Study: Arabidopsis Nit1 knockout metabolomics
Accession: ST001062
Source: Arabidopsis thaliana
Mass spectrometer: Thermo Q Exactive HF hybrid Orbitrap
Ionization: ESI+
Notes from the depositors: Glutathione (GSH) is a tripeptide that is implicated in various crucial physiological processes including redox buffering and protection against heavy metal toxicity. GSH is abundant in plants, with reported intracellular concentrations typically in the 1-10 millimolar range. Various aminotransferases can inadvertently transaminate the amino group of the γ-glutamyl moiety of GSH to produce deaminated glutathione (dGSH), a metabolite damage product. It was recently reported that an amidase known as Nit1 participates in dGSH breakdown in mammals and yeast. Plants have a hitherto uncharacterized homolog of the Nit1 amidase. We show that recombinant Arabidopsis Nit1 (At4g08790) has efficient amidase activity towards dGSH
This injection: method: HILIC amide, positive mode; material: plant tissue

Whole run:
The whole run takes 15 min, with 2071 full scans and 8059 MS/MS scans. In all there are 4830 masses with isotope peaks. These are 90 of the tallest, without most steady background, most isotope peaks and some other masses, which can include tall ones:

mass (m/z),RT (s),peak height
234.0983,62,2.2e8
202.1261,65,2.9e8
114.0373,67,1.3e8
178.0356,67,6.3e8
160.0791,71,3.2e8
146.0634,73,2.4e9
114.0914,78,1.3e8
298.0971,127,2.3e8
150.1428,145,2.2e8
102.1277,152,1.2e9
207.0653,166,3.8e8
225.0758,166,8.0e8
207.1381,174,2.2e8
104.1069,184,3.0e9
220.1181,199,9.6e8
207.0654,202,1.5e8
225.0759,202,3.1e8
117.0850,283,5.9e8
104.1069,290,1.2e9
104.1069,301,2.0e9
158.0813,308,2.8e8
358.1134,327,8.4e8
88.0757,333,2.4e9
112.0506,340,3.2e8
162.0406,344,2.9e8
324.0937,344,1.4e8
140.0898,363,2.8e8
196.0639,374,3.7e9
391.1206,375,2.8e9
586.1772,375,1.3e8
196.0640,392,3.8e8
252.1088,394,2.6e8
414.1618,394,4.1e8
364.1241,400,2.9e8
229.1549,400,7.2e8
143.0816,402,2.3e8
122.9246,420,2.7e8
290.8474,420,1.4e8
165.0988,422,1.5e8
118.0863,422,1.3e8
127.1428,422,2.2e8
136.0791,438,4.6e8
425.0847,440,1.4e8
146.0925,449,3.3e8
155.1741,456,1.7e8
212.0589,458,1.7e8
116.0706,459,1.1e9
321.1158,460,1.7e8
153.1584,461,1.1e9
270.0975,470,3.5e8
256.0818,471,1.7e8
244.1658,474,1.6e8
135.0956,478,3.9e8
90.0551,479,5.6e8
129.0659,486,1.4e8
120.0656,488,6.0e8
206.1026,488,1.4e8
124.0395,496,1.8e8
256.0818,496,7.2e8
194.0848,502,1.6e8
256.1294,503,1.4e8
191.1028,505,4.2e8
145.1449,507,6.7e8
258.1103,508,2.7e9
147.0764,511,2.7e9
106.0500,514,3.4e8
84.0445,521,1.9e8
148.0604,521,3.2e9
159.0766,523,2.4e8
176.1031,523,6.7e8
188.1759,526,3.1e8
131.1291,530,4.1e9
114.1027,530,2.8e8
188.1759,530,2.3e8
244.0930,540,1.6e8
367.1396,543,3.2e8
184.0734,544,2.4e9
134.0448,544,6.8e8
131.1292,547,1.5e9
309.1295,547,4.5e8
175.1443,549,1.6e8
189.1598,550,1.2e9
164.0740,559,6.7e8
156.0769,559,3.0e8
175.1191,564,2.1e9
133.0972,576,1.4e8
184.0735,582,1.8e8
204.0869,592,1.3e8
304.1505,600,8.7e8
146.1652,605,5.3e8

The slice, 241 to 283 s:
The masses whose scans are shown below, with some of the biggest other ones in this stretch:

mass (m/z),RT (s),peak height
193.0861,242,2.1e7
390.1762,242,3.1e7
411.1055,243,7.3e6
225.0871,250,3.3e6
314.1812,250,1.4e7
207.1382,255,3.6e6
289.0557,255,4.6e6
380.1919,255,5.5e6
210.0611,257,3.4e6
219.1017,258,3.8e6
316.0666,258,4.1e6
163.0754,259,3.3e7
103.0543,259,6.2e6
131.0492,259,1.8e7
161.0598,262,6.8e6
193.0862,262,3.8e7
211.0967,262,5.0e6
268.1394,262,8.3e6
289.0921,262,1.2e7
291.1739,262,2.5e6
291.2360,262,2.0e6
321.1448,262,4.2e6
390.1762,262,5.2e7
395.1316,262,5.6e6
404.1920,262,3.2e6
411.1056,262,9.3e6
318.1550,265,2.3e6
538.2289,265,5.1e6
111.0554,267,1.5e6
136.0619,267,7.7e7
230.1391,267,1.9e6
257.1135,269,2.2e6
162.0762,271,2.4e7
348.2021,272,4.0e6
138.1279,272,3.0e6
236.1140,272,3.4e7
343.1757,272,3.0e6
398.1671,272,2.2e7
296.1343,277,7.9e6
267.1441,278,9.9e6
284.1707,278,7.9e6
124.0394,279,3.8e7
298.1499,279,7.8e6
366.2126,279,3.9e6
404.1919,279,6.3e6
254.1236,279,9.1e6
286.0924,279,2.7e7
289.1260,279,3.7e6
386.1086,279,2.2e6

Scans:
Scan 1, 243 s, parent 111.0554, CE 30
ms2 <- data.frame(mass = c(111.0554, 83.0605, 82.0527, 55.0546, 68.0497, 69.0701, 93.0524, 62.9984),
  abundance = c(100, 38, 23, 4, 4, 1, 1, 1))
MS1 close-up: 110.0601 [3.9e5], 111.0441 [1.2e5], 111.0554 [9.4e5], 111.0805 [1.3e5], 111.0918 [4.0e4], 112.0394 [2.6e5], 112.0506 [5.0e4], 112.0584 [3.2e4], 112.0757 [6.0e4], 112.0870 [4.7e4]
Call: [M+H]+ of C5H6N2O, probably Imidazole-4-acetaldehyde, O=CCc1c[nH]cn1. Class: Azoles.
Peaks: 55.0546: C4H7+ loss of CN2O; 68.0497: C4H6N+ loss of HNCO; 83.0605: C4H7N2+ loss of CO; 111.0554: C5H7N2O+ (precursor)
Structure candidates for C5H6N2O [M+H]+, most likely first: Imidazole-4-acetaldehyde, O=CCc1c[nH]cn1 (74%); none of these (26%)

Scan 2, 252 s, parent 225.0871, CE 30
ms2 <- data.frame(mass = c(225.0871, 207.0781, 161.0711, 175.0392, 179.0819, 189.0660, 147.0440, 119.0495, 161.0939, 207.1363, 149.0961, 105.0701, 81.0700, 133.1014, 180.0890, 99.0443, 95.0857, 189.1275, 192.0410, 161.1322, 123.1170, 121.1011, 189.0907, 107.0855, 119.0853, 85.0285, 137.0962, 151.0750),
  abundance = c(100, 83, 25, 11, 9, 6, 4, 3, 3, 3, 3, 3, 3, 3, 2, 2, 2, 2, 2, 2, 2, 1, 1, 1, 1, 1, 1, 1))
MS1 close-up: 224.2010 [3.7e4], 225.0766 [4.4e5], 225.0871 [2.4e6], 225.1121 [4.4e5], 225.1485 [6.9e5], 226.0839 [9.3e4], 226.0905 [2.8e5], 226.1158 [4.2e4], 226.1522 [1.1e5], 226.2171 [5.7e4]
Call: C10H13N2O4+; most likely C10H12N2O4 as [M+H]+. No structure assigned.

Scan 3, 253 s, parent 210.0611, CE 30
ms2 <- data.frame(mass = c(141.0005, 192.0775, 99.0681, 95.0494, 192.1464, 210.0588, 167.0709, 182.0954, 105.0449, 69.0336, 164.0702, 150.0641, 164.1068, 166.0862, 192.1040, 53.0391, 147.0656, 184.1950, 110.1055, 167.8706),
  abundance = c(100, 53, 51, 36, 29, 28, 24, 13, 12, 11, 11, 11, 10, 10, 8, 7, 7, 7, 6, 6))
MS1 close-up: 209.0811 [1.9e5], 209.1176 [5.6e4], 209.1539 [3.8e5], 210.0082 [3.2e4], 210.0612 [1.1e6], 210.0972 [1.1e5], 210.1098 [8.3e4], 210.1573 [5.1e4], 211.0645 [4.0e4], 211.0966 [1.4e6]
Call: Best ion formula, uncertain: C6H12NO7+. This scan alone may not settle the call.

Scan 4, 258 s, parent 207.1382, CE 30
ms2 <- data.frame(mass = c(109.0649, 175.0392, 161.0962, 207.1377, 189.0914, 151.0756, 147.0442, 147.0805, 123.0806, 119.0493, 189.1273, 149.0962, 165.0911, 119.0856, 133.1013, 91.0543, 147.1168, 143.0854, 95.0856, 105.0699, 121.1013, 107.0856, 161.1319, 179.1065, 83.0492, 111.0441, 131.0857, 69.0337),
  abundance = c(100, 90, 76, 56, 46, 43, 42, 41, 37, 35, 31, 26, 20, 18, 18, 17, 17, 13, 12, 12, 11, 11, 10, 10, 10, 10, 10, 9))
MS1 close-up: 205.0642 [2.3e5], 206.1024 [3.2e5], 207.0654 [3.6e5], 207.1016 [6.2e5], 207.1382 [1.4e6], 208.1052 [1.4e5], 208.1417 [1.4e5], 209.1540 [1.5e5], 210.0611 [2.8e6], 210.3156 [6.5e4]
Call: C13H19O2+; most likely C13H18O2 as [M+H]+. No structure assigned.
Peaks: 69.0337: C4H5O+; 83.0492: C5H7O+; 91.0543: C7H7+; 95.0856: C7H11+; 105.0699: C8H9+; 107.0856: C8H11+; 109.0649: C7H9O+ loss of C6H10O; 111.0441: C6H7O2+ loss of C7H12; 119.0493: C8H7O+ loss of C5H12O; 119.0856: C9H11+ loss of C4H8O2; 121.1013: C9H13+ loss of C4H6O2; 123.0806: C8H11O+ loss of C5H8O; 131.0857: C10H11+ loss of C3H8O2; 133.1013: C10H13+ loss of C3H6O2; 143.0854: C11H11+; 147.0805: C10H11O+ loss of C3H8O; 147.1168: C11H15+ loss of C2H4O2; 149.0962: C10H13O+ loss of C3H6O; 151.0756: C9H11O2+ loss of C4H8; 161.0962: C11H13O+ loss of C2H6O; 161.1319: C12H17+ loss of CH2O2; 165.0911: C10H13O2+ loss of C3H6; 179.1065: C11H15O2+ loss of C2H4; 189.1273: C13H17O+ loss of H2O; 207.1377: C13H19O2+ (precursor)
Structure candidates for C13H18O2 [M+H]+, most likely first: CC1=CCC2(O1)C(C)=CC(=O)CC2(C)C (8%); 3,5,5-trimethyl-4-[(E)-3-oxobut-1-enyl]cyclohex-2-en-1-one, CC(=O)C=CC1C(C)=CC(=O)CC1(C)C (8%); CC1=CC2=CCC(C)(C)C2(O)CC(=O)C1 (4%); none of these (80%)

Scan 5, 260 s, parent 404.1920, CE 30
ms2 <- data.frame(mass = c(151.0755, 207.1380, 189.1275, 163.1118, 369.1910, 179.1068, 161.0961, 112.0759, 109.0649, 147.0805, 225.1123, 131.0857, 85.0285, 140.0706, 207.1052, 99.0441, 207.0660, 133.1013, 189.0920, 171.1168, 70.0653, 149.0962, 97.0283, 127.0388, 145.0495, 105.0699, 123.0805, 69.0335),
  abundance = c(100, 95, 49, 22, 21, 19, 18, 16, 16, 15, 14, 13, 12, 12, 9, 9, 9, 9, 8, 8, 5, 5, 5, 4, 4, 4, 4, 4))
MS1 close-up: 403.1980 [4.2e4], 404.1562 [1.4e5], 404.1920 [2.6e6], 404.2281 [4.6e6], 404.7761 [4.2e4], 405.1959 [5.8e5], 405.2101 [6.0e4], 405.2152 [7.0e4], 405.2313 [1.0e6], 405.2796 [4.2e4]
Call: C18H30NO9+; most likely C18H26O9 as [M+NH4]+. No structure assigned. The spectrum may be mixed.
Peaks: 85.0285: C4H5O2+; 97.0283: C5H5O2+; 99.0441: C5H7O2+; 105.0699: C8H9+; 109.0649: C7H9O+; 127.0388: C6H7O3+; 131.0857: C10H11+; 133.1013: C10H13+; 145.0495: C6H9O4+; 147.0805: C10H11O+; 149.0962: C10H13O+; 151.0755: C9H11O2+; 161.0961: C11H13O+; 163.1118: C11H15O+; 171.1168: C13H15+; 179.1068: C11H15O2+; 189.0920: C12H13O2+; 189.1275: C13H17O+; 207.0660: C11H11O4+; 207.1380: C13H19O2+; 225.1123: C12H17O4+

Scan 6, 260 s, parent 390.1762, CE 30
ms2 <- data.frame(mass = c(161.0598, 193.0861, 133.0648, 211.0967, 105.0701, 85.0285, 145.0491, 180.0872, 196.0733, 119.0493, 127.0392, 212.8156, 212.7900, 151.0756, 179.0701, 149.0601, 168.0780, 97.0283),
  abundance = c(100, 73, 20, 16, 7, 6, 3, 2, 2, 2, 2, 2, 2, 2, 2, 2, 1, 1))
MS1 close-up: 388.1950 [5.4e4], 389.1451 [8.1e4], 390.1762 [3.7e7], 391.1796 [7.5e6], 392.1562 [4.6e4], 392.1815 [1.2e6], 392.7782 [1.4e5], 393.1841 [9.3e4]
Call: Level 2: Syringin | C17H24O9 | [M+NH4]+ | COc1cc(C=CCO)cc(OC)c1OC1OC(CO)C(O)C(O)C1O A positional isomer or stereoisomer could give the same spectrum.
Peaks: 85.0285: C4H5O2+; 97.0283: C5H5O2+; 105.0701: C8H9+; 119.0493: C8H7O+; 127.0392: C6H7O3+; 133.0648: C9H9O+; 145.0491: C6H9O4+; 149.0601: C9H9O2+; 151.0756: C9H11O2+; 161.0598: C10H9O2+; 179.0701: C10H11O3+; 193.0861: C11H13O3+; 211.0967: C11H15O4+

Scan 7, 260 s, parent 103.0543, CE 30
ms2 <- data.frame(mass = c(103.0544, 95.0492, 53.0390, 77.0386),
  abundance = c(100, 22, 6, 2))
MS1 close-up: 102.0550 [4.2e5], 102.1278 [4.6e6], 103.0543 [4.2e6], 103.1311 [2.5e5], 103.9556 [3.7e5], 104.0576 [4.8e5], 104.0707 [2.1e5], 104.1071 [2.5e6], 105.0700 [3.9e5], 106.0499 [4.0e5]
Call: The ion is C8H7+.

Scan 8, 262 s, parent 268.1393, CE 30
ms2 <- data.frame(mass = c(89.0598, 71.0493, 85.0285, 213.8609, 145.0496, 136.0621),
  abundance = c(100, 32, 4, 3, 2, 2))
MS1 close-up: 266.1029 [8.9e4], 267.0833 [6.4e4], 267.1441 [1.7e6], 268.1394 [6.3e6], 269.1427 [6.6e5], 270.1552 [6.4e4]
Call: The ion is C10H22NO7+.
Peaks: 71.0493: C4H7O+; 85.0285: C4H5O2+; 89.0598: C4H9O2+

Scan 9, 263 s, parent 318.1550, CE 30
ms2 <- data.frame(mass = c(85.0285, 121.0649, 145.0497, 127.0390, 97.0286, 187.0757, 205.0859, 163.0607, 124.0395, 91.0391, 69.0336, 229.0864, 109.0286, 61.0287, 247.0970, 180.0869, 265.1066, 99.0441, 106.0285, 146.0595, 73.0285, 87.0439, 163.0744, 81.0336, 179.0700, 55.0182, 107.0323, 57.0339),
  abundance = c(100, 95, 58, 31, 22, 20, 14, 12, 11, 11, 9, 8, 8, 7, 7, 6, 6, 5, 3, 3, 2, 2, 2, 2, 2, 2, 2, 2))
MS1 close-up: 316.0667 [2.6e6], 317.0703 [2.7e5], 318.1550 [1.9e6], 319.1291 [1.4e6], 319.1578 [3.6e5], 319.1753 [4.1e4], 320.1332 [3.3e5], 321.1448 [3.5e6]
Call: Salidroside, C14H20O7, [M+NH4]+, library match (level 2). SMILES OCC1OC(OCCc2ccc(O)cc2)C(O)C(O)C1O The spectrum does not separate it from 2-[4-(2-hydroxyethyl)phenoxy]-6-(hydroxymethyl)oxane-3,4,5-triol (OCCc1ccc(OC2OC(CO)C(O)C(O)C2O)cc1). Belongs to Organic oxygen compounds > Organooxygen compounds.
Peaks: 55.0182: C3H3O+; 57.0339: C3H5O+; 61.0287: C2H5O2+; 69.0336: C4H5O+; 73.0285: C3H5O2+; 81.0336: C5H5O+; 85.0285: C4H5O2+; 87.0439: C4H7O2+; 91.0391: C3H7O3+; 97.0286: C5H5O2+; 99.0441: C5H7O2+; 109.0286: C6H5O2+; 121.0649: C8H9O+; 127.0390: C6H7O3+; 145.0497: C6H9O4+; 163.0607: C6H11O5+; 187.0757: C12H11O2+; 205.0859: C12H13O3+; 229.0864: C14H13O3+; 247.0970: C14H15O4+

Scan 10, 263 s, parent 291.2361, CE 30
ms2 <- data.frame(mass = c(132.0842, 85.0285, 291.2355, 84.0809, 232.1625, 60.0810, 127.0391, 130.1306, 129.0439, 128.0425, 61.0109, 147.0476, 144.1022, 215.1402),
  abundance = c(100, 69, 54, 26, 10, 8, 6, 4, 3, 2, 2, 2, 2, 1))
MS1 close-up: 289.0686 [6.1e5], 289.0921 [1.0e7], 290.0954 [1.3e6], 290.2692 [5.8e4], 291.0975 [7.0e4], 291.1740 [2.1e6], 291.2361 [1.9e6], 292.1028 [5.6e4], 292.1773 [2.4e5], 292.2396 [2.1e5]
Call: Small ions: 85.0285 C4H5O2+, 84.0809 C5H10N+, 60.0810 C3H10N+. Commonly read as 85.0285 (the acylcarnitine marker), 84.0809 (lysine or pipecolate immonium), though other structures fit. No confident formula. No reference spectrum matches. The spectrum may be mixed.

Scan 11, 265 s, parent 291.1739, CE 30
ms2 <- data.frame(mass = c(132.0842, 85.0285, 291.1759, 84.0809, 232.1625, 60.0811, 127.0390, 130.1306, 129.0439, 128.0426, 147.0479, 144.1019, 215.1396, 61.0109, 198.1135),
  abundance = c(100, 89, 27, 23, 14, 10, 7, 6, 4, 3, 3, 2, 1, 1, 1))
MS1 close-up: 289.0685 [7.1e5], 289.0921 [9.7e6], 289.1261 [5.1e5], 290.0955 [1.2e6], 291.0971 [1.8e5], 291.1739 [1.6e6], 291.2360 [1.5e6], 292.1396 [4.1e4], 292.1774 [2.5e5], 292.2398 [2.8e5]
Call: Tentative formulas, best first: C13H27N2O3S+ 0.85. Top candidate: [M+H]+ of C13H26N2O3S. Assuming C13H27N2O3S+: fragments: 132.0842 C6H14NS+, 127.0390 C6H7O3+, 85.0285 C4H5O2+, 84.0809 C5H10N+, 60.0811 C3H10N+. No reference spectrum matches. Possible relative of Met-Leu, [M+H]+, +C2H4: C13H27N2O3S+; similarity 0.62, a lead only. The spectrum may be mixed.

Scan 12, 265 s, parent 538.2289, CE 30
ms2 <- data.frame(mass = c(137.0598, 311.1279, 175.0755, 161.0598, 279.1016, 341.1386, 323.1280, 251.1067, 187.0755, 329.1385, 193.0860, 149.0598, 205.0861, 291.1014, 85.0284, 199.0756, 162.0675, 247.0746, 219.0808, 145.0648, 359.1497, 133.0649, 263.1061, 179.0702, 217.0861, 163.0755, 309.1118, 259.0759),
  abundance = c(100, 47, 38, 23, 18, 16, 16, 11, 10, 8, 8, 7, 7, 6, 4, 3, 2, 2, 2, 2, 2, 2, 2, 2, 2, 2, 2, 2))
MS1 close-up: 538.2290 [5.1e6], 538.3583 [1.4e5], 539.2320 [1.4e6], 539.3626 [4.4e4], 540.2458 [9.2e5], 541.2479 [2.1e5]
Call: [M+NH4]+ of C26H32O11; a weak lead is COc1cc(C2Oc3c(OC)cc(C=CCO)cc3C2COC2OC(CO)C(O)C(O)C2O)ccc1O or something close to it. Class: 2-arylbenzofuran flavonoids.
Peaks: 137.0598: C8H9O2+; 149.0598: C9H9O2+; 161.0598: C10H9O2+; 175.0755: C11H11O2+; 187.0755: C12H11O2+; 193.0860: C11H13O3+; 205.0861: C12H13O3+; 251.1067: C17H15O2+; 279.1016: C18H15O3+; 291.1014: C19H15O3+; 311.1279: C19H19O4+; 329.1385: C19H21O5+; 341.1386: C20H21O5+

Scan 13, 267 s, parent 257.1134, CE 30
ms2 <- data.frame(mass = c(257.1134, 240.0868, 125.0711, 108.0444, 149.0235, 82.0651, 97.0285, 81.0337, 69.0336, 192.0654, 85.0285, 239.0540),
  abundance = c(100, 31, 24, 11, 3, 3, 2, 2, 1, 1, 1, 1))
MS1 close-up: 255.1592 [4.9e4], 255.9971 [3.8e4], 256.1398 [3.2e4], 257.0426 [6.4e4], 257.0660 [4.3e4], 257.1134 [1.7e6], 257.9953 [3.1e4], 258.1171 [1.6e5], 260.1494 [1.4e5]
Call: Tentatively 1-(beta-Ribofuranosyl)-1,4-dihydronicotinamide, NC(=O)C1=CN(C2OC(CO)C(O)C2O)C=CC1 (C11H16N2O5, [M+H]+).
Peaks: 81.0337: C5H5O+; 82.0651: C5H8N+; 97.0285: C5H5O2+; 108.0444: C6H6NO+; 125.0711: C6H9N2O+; 149.0235: C8H5O3+; 240.0868: C11H14NO5+ loss of NH3; 257.1134: C11H17N2O5+ (precursor)
Structure candidates for C11H16N2O5 [M+H]+, most likely first: 1-(beta-Ribofuranosyl)-1,4-dihydronicotinamide, NC(=O)C1=CN(C2OC(CO)C(O)C2O)C=CC1 (59%); NC(=O)C1=CN(C2(O)COC(CO)C2O)C=CC1 (3%); none of these (38%)

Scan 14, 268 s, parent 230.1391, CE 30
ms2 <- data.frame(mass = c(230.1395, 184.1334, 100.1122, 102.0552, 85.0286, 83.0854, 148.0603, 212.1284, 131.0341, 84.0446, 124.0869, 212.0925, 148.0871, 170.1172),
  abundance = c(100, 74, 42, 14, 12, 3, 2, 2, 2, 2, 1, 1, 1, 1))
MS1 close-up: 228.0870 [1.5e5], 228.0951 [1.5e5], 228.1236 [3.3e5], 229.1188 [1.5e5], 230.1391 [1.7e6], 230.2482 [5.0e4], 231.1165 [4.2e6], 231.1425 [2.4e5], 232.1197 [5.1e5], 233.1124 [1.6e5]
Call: Tentatively 2-(cyclohexylamino)pentanedioic acid, O=C(O)CCC(NC1CCCCC1)C(=O)O (C11H19NO4, [M+H]+).
Peaks: 83.0854: C6H11+; 85.0286: C4H5O2+; 100.1122: C6H14N+; 102.0552: C4H8NO2+; 184.1334: C10H18NO2+ loss of CH2O2; 230.1395: C11H20NO4+ (precursor)
Structure candidates for C11H19NO4 [M+H]+, most likely first: 2-(cyclohexylamino)pentanedioic acid, O=C(O)CCC(NC1CCCCC1)C(=O)O (61%); none of these (39%)

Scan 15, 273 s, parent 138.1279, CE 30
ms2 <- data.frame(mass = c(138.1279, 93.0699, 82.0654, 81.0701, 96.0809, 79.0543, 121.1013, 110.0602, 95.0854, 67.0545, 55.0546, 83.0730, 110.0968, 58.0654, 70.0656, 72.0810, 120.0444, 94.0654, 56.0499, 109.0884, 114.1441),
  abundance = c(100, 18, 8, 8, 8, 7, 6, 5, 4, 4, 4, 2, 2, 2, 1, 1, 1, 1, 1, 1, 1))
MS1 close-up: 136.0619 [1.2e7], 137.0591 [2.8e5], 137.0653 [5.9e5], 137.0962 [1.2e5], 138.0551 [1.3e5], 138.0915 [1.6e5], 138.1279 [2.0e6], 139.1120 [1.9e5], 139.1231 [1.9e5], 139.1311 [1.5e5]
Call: The ion is C9H16N+.
Peaks: 55.0546: C4H7+ loss of C5H9N; 56.0499: C3H6N+ loss of C6H10; 58.0654: C3H8N+ loss of C6H8; 67.0545: C5H7+ loss of C4H9N; 70.0656: C4H8N+ loss of C5H8; 72.0810: C4H10N+ loss of C5H6; 79.0543: C6H7+ loss of C3H9N; 81.0701: C6H9+ loss of C3H7N; 82.0654: C5H8N+ loss of C4H8; 93.0699: C7H9+ loss of C2H7N; 94.0654: C6H8N+ loss of C3H8; 95.0854: C7H11+ loss of C2H5N; 96.0809: C6H10N+ loss of C3H6; 110.0968: C7H12N+ loss of C2H4; 121.1013: C9H13+ loss of NH3; 138.1279: C9H16N+ (precursor)

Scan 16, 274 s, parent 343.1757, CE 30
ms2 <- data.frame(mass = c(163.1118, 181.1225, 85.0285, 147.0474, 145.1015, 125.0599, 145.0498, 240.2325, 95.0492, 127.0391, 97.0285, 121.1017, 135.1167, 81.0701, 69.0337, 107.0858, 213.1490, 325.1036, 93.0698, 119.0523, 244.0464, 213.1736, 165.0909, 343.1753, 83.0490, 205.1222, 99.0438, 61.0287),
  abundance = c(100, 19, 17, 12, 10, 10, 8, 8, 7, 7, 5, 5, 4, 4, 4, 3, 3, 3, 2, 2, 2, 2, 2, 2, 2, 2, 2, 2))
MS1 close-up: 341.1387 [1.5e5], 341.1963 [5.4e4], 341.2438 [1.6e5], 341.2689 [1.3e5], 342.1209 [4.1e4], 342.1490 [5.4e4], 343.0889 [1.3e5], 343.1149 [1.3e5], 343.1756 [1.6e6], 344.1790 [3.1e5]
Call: C17H27O7+; most likely C17H26O7 as [M+H]+. No structure assigned.
Peaks: 69.0337: C4H5O+; 81.0701: C6H9+; 85.0285: C4H5O2+; 95.0492: C6H7O+; 97.0285: C5H5O2+; 121.1017: C9H13+; 125.0599: C7H9O2+; 127.0391: C6H7O3+; 135.1167: C10H15+; 145.0498: C6H9O4+; 145.1015: C11H13+; 163.1118: C11H15O+; 181.1225: C11H17O2+; 343.1753: C17H27O7+ (precursor)
Structure candidates for C17H26O7 [M+H]+, most likely first: Jasmolone glucoside, CCC=CCC1=C(C)C(OC2OC(CO)C(O)C(O)C2O)CC1=O (13%); none of these (87%)

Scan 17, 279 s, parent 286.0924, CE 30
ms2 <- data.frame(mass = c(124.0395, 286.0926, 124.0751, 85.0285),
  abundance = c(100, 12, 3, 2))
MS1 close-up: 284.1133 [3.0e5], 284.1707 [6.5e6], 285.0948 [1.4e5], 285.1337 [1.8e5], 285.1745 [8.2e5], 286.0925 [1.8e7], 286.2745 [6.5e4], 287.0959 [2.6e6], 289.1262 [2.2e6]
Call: The ion is C12H16NO7+.
Peaks: 124.0395: C6H6NO2+; 286.0926: C12H16NO7+ (precursor)

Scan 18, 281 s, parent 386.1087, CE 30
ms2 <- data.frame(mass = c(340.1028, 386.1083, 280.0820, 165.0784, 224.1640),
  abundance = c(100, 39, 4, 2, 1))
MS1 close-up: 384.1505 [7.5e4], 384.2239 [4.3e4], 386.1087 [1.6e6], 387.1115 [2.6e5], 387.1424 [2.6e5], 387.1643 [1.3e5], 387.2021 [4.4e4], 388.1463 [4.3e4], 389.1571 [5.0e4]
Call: C16H20NO10+; most likely C16H19NO10 as [M+H]+. No structure assigned.
Peaks: 280.0820: C13H14NO6+; 340.1028: C15H18NO8+ loss of CH2O2; 386.1083: C16H20NO10+ (precursor)

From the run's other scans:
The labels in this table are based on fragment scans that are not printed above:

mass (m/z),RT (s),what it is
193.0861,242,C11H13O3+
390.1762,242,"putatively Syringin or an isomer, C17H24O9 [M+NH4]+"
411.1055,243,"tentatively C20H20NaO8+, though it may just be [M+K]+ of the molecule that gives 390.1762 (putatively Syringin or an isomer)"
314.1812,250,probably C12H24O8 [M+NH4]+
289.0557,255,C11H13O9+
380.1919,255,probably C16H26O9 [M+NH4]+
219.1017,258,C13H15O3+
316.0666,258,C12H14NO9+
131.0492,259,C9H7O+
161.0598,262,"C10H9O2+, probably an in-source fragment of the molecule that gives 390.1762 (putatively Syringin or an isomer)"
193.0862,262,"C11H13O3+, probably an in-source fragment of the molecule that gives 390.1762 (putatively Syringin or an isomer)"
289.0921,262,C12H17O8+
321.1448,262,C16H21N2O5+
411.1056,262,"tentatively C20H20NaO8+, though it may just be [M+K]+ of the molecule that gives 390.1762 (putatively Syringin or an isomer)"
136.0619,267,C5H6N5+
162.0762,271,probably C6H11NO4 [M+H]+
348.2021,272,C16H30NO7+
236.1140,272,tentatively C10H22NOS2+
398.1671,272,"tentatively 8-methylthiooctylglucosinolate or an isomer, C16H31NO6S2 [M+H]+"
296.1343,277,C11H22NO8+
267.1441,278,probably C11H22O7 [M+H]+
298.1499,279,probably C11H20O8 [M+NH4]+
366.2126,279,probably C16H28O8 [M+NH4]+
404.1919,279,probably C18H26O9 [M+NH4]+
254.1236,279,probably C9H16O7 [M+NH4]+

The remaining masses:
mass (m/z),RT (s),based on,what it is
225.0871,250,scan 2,probably C10H12N2O4 [M+H]+
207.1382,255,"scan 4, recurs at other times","probably C13H18O2 [M+H]+ (perhaps background, or a peak's tail)"
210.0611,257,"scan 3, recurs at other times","tentatively C6H12NO7+ (perhaps background, or a peak's tail)"
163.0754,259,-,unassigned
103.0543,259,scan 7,probably C8H7+
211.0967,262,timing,probably an in-source fragment of the molecule that gives 390.1762 (putatively Syringin or an isomer)
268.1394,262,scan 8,C10H22NO7+
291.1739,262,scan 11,unassigned
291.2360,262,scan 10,unassigned
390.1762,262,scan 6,"putatively Syringin or an isomer, C17H24O9 [M+NH4]+"
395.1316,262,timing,probably [M+Na]+ of the molecule that gives 390.1762 (putatively Syringin or an isomer)
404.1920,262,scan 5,probably C18H26O9 [M+NH4]+ (the spectrum may be mixed)
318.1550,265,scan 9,"putatively Salidroside or an isomer, C14H20O7 [M+NH4]+"
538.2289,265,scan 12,"tentatively COc1cc(C2Oc3c(OC)cc(C=CCO)cc3C2COC2OC(CO)C(O)C(O)C2O)ccc1O or an isomer, C26H32O11 [M+NH4]+"
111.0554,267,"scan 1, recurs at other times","likely Imidazole-4-acetaldehyde, C5H6N2O [M+H]+ (perhaps background, or a peak's tail)"
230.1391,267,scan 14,"tentatively 2-(cyclohexylamino)pentanedioic acid, C11H19NO4 [M+H]+"
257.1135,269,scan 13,"tentatively 1-(beta-Ribofuranosyl)-1,4-dihydronicotinamide, C11H16N2O5 [M+H]+"
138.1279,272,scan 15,C9H16N+
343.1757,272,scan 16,probably C17H26O7 [M+H]+
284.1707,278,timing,probably [M+NH4]+ of the molecule that gives 267.1441 (C11H22O7)
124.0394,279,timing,probably an in-source fragment of the molecule that gives 286.0924 (C12H16NO7+)
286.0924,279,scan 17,C12H16NO7+
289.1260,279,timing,probably [M+Na]+ of the molecule that gives 267.1441 (C11H22O7)
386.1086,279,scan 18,probably C16H19NO10 [M+H]+

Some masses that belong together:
- At 262 s, 5 masses probably come from one molecule, putatively Syringin or an isomer (C17H24O9): 390.1762 [M+NH4]+, 395.1316 [M+Na]+, 161.0598 fragment, 193.0862 fragment and 211.0967 fragment.
- At 278 s, 3 masses probably come from one molecule, C11H22O7: 267.1441 [M+H]+, 289.1260 [M+Na]+ and 284.1707 [M+NH4]+.